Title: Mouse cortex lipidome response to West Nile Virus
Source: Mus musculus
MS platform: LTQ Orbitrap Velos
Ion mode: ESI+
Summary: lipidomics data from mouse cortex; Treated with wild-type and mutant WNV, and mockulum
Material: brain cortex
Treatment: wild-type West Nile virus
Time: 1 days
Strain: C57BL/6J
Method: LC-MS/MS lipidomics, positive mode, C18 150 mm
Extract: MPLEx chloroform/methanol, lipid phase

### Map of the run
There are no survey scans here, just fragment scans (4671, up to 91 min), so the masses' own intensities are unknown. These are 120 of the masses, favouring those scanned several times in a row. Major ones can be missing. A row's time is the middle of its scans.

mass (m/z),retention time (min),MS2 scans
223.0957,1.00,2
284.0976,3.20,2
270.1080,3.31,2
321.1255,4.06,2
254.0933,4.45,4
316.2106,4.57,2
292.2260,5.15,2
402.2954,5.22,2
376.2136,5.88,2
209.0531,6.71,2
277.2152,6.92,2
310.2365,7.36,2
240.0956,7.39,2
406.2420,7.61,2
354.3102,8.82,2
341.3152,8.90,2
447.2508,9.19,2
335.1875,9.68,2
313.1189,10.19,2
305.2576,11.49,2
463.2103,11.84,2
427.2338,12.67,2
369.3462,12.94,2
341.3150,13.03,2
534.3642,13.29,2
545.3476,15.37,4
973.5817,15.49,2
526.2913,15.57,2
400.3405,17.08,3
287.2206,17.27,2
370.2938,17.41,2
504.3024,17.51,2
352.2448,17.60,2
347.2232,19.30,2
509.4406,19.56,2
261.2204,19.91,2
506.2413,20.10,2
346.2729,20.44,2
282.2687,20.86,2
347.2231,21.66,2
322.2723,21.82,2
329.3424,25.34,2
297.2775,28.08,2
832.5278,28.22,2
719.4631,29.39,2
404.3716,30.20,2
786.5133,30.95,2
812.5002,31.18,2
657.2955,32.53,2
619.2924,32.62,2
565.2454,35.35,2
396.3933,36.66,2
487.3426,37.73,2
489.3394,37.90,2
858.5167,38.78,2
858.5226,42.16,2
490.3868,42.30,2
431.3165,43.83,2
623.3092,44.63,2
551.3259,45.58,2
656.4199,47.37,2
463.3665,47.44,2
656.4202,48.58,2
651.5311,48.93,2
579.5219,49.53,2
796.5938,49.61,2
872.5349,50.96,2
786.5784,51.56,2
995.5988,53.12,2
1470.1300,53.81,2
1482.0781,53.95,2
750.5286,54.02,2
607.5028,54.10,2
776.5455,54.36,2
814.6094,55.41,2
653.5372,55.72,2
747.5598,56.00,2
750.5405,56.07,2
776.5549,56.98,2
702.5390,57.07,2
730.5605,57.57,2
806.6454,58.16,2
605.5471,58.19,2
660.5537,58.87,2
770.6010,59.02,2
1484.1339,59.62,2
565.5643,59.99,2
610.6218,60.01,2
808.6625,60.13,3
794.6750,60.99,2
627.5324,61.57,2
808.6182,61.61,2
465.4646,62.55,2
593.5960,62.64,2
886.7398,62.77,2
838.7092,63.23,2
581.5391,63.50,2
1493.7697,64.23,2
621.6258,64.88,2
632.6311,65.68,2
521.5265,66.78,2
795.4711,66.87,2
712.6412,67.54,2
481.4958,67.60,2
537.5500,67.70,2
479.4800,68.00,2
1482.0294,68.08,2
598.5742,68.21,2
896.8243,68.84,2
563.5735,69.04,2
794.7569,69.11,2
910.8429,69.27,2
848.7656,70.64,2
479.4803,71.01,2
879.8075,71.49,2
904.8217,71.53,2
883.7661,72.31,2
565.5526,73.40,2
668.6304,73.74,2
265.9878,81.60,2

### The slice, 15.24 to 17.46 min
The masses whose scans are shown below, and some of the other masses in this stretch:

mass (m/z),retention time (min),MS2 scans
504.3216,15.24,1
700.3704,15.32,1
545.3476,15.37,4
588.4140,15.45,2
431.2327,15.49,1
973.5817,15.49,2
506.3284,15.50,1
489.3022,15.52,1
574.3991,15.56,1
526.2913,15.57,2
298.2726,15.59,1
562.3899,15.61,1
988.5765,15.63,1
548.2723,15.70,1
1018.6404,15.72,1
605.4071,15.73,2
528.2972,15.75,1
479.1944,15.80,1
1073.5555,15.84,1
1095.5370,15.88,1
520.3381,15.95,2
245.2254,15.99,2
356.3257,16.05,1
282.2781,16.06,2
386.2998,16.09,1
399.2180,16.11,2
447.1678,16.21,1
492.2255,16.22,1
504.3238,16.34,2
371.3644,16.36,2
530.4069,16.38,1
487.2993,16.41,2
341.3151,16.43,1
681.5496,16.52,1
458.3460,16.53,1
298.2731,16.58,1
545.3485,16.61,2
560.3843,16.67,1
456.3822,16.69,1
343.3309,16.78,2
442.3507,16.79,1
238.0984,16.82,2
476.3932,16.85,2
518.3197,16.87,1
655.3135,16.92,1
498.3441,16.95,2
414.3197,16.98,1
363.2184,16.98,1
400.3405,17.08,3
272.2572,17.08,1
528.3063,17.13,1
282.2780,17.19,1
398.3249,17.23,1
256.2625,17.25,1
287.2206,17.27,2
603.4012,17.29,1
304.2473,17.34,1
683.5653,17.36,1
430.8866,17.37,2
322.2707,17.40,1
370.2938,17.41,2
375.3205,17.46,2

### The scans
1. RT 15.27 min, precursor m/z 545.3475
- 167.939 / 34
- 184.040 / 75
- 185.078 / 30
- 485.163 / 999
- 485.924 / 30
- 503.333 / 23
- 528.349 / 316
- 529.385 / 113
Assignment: Ion formula probably C31H50N2O4P+. This ion alone may not settle the call. Much of the strong signal is not assigned to this ion.

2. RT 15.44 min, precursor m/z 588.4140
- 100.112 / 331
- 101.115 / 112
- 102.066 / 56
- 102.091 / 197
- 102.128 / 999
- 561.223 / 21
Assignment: Fragments with one fitting formula: 102.128 C6H16N+, 102.091 C5H12NO+, 102.066 C3H8N3O+, 100.112 C6H14N+. Candidate ion formulas, none certain: C37H54N3O3+, score 0.32. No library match.

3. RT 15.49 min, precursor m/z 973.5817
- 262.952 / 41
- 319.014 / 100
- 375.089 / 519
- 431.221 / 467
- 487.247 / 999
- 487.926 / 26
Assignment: Ion formula probably C58H87O8P2+. A better scan would help confirm this. Estimated probability 0.82.
Assigned peaks: 375.089: C19H21O4P2+; 431.221: C28H31O4+; 487.247: C31H35O5+

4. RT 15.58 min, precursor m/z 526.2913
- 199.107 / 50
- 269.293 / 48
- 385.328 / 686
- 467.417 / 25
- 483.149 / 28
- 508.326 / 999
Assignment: Composition C27H45NO7P+; not identified further. A better scan would help confirm this.

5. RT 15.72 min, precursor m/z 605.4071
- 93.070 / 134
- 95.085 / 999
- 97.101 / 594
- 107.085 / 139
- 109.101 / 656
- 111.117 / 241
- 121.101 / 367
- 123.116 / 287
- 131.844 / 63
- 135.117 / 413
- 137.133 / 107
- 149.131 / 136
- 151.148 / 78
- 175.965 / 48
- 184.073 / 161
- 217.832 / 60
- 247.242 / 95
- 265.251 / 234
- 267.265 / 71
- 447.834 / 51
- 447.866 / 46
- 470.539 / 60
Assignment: Fragments with one fitting formula: 151.148 C11H19+, 149.131 C11H17+, 137.133 C10H17+, 135.117 C10H15+, 123.116 C9H15+, 121.101 C9H13+, 111.117 C8H15+, 109.101 C8H13+, 107.085 C8H11+, 97.101 C7H13+, 95.085 C7H11+, 93.070 C7H9+. Candidate ion formulas, none certain: C32H61O8S+, score 0.19. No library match.

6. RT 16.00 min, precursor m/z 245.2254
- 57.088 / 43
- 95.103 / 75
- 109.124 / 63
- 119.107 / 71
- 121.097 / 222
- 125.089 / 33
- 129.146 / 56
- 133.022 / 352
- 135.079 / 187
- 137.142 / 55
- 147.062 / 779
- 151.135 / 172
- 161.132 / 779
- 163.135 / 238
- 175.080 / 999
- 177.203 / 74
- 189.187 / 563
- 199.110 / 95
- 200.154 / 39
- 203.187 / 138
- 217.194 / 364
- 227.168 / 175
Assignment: Composition C18H29+; not identified further. A better scan would help confirm this. Much of the strong signal is not assigned to this ion.

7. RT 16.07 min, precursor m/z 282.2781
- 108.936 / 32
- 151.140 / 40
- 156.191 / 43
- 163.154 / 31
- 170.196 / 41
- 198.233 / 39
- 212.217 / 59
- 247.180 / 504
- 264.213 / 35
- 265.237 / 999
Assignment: Composition C18H36NO+; not identified further. A better scan would help confirm this. Much of the strong signal is not assigned to this ion.

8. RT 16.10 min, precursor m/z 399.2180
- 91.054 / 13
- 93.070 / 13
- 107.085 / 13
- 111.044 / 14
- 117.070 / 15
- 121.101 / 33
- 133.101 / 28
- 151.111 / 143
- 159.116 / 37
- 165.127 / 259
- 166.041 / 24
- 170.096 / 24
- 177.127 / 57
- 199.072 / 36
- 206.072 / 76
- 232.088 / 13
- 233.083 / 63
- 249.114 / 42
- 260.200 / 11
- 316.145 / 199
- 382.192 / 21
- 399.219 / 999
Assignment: Fragments with one fitting formula: 170.096 C12H12N+, 159.116 C12H15+, 151.111 C10H15O+, 133.101 C10H13+, 121.101 C9H13+, 117.070 C9H9+, 111.044 C6H7O2+, 107.085 C8H11+. Candidate ion formulas, none certain: C24H32ClN2O+, score 0.36; C25H27N4O+, score 0.10. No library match.

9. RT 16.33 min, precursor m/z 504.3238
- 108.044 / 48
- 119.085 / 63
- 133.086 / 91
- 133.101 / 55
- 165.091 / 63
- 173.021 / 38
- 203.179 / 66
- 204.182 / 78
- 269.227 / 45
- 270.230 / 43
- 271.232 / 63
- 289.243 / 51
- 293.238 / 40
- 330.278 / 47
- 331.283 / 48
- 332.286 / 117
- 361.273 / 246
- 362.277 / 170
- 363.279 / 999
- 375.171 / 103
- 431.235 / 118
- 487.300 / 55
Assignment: Fragments with one fitting formula: 165.091 C10H13O2+, 133.101 C10H13+, 133.086 C6H13O3+, 119.085 C9H11+. No confident formula. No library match.

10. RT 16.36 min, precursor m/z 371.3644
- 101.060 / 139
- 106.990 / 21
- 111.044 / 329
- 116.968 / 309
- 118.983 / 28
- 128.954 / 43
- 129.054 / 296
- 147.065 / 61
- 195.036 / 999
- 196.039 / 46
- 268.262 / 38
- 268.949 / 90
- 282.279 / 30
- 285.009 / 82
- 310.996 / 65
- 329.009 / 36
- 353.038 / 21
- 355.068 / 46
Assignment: Fragments with one fitting formula: 111.044 C6H7O2+, 101.060 C5H9O2+. No confident formula. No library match.

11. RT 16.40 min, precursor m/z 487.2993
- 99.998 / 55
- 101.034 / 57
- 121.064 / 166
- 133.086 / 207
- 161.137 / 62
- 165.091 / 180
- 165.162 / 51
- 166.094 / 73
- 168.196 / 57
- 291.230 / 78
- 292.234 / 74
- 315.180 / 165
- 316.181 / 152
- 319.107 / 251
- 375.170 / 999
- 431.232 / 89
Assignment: Fragments with one fitting formula: 133.086 C6H13O3+, 101.034 C3H5N2O2+. Commonly read as 133.086 (polyethylene glycol unit), though other structures fit. No confident formula. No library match.

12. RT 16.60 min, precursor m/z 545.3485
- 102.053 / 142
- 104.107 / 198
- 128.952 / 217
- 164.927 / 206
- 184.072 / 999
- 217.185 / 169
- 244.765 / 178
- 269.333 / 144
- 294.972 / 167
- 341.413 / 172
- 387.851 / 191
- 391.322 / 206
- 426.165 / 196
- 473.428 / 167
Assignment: Ion formula probably C31H50N2O4P+. This ion alone may not settle the call.

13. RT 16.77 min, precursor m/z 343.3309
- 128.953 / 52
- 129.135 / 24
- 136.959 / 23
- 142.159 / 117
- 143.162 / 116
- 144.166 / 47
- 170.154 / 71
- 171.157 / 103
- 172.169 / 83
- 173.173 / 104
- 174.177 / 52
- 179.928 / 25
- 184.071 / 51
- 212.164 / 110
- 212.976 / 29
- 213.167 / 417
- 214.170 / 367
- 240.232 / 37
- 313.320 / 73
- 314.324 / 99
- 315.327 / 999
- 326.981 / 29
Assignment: Ion formula probably C20H43N2O2+. A better scan would help confirm this.

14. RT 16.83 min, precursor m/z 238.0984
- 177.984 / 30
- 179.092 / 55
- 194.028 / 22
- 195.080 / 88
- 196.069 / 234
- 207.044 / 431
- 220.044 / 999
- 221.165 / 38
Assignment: Composition C13H17ClNO+; not identified further. A better scan would help confirm this. Much of the strong signal is not assigned to this ion.

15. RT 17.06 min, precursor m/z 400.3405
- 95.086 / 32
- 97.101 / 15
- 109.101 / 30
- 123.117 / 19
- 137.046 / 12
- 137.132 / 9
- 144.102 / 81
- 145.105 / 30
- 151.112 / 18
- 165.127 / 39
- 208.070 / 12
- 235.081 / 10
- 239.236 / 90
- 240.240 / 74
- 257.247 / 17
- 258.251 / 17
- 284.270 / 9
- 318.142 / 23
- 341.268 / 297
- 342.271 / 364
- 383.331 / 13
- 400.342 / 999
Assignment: Composition C23H46NO4+; not identified further. Estimated probability 1.00. Class: Fatty Acyls.
Assigned peaks: 95.086: C7H11+; 97.101: C7H13+; 109.101: C8H13+; 123.117: C9H15+; 144.102: C7H14NO2+; 151.112: C10H15O+; 165.127: C11H17O+; 239.236: C16H31O+; 257.247: C16H33O2+; 341.268: C20H37O4+ (loss of C3H9N); 400.342: precursor

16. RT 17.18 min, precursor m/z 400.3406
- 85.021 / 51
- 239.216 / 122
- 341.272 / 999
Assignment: Composition C23H46NO4+; not identified further. Much of the strong signal is not assigned to this ion.

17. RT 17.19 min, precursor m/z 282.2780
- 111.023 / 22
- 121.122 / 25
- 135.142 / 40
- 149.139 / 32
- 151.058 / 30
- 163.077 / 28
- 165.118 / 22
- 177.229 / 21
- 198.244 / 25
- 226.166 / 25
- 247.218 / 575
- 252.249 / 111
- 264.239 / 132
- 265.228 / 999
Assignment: Composition C18H36NO+; not identified further. A better scan would help confirm this. Much of the strong signal is not assigned to this ion.

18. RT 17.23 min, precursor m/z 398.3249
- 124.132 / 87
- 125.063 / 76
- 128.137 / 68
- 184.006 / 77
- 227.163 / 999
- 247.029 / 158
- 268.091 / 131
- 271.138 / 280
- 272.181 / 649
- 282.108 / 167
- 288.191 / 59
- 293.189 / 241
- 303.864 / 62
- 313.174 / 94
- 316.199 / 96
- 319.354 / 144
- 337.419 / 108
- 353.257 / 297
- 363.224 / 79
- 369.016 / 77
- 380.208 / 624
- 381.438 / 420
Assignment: Ion formula probably C23H44NO4+. Much of the strong signal is not assigned to this ion.

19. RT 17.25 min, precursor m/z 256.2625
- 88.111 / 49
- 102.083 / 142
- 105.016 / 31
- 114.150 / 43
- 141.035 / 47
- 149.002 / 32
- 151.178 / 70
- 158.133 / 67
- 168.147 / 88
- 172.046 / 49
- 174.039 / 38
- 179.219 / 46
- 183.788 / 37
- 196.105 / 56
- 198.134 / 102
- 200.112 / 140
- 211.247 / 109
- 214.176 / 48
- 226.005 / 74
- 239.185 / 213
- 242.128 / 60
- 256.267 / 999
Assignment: No confident formula. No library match.

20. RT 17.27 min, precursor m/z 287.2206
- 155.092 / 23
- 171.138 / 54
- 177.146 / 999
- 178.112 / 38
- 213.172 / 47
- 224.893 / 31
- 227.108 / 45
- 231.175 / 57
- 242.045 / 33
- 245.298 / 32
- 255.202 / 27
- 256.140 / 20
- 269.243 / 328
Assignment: Ion formula probably C16H31O4+. This ion alone may not settle the call. Much of the strong signal is not assigned to this ion.

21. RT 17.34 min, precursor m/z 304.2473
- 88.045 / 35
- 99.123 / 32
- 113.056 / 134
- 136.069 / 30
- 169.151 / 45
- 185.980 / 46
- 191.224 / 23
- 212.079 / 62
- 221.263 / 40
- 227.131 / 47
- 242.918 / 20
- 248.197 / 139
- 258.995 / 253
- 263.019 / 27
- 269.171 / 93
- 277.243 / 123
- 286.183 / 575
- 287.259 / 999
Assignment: Ion formula probably C16H34NO4+. A better scan would help confirm this. Much of the strong signal is not assigned to this ion.

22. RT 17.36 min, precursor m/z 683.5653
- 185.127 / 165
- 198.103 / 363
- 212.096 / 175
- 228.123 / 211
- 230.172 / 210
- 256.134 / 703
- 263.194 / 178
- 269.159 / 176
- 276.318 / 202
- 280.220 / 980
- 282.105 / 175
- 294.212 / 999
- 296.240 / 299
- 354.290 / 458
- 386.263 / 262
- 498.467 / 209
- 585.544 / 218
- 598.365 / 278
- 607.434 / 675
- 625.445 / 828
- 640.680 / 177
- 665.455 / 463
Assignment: No confident formula. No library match.

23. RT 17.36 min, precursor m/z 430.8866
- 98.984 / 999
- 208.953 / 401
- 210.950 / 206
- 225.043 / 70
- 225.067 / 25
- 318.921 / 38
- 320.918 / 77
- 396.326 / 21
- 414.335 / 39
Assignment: Likely inorganic or metal-containing ion. Estimated probability 0.80.

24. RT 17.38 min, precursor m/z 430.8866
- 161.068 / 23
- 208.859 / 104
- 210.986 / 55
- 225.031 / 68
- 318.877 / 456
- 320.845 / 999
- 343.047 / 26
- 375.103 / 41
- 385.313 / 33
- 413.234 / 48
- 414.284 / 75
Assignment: Likely inorganic or metal-containing ion. A better scan would help confirm this. Estimated probability 0.78.

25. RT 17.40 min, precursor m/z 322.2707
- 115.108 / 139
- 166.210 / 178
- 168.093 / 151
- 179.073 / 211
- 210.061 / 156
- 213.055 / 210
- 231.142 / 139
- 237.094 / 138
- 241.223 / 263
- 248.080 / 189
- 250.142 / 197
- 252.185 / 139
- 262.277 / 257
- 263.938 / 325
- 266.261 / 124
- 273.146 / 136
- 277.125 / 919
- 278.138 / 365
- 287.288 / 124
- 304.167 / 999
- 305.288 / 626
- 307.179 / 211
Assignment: Ion formula probably C18H37NNaO2+. This ion alone may not settle the call.

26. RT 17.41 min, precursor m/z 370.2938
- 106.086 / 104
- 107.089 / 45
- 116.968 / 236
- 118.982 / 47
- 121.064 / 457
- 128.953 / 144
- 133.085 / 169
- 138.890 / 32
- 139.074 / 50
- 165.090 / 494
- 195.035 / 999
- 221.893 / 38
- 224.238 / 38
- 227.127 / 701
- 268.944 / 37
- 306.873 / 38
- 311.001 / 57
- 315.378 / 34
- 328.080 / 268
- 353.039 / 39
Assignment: Ion C21H40NO4+, likely [M+NH4]+ of C21H36O4; structure open. Estimated probability 0.92.
Assigned peaks: 121.064: C8H9O+; 139.074: C8H11O2+; 165.090: C10H13O2+; 227.127: C12H19O4+

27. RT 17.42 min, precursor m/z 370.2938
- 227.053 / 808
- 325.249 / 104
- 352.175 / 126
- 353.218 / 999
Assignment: Composition C21H40NO4+; not identified further. A better scan would help confirm this. Much of the strong signal is not assigned to this ion.

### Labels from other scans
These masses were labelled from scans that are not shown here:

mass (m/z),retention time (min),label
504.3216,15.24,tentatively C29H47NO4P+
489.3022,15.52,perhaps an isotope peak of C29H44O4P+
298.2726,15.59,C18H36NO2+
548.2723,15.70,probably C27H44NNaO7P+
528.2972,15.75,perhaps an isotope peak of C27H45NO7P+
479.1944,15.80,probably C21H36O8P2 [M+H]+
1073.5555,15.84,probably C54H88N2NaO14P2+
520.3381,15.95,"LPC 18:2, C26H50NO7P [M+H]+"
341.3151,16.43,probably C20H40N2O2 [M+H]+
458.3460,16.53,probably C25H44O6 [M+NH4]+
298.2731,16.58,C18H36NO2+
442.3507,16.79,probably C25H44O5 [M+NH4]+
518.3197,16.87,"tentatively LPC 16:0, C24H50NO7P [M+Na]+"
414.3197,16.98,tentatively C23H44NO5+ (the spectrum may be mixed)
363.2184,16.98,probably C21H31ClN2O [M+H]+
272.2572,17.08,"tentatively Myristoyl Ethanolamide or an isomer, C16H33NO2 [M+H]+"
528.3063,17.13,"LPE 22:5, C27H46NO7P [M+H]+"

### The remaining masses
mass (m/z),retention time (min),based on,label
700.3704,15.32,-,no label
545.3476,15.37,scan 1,tentatively C31H50N2O4P+ (the spectrum may be mixed)
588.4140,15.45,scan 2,no label
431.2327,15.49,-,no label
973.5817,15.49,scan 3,tentatively C58H87O8P2+
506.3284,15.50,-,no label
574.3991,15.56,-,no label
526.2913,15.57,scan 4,probably C27H45NO7P+
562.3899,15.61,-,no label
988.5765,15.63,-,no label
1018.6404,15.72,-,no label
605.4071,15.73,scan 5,no label
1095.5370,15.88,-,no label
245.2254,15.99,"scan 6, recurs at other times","probably C18H29+ (the spectrum may be mixed) (perhaps background, or a peak's tail)"
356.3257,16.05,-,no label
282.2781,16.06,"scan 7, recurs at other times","probably C18H36NO+ (the spectrum may be mixed) (perhaps background, or a peak's tail)"
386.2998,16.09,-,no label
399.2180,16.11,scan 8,no label
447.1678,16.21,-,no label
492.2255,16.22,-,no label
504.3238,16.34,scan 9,no label
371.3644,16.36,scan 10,no label
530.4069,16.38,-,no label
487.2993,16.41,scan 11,no label
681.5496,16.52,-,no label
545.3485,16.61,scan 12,tentatively C31H50N2O4P+
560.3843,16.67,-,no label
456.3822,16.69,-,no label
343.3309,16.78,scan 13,tentatively C20H43N2O2+
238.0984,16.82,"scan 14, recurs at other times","probably C13H17ClNO+ (the spectrum may be mixed) (perhaps background, or a peak's tail)"
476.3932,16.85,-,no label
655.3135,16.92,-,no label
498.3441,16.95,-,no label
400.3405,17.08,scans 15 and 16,C23H46NO4+
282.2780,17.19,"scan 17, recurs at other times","probably C18H36NO+ (the spectrum may be mixed) (perhaps background, or a peak's tail)"
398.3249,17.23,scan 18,tentatively C23H44NO4+ (the spectrum may be mixed)
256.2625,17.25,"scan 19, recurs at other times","no label (perhaps background, or a peak's tail)"
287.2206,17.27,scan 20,tentatively C16H31O4+ (the spectrum may be mixed)
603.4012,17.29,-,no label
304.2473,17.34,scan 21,tentatively C16H34NO4+ (the spectrum may be mixed)
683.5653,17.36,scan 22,no label
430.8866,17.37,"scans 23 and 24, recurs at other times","probably an inorganic or metal-containing ion (perhaps background, or a peak's tail)"
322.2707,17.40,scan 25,tentatively C18H37NNaO2+
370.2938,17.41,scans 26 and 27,probably C21H36O4 [M+NH4]+
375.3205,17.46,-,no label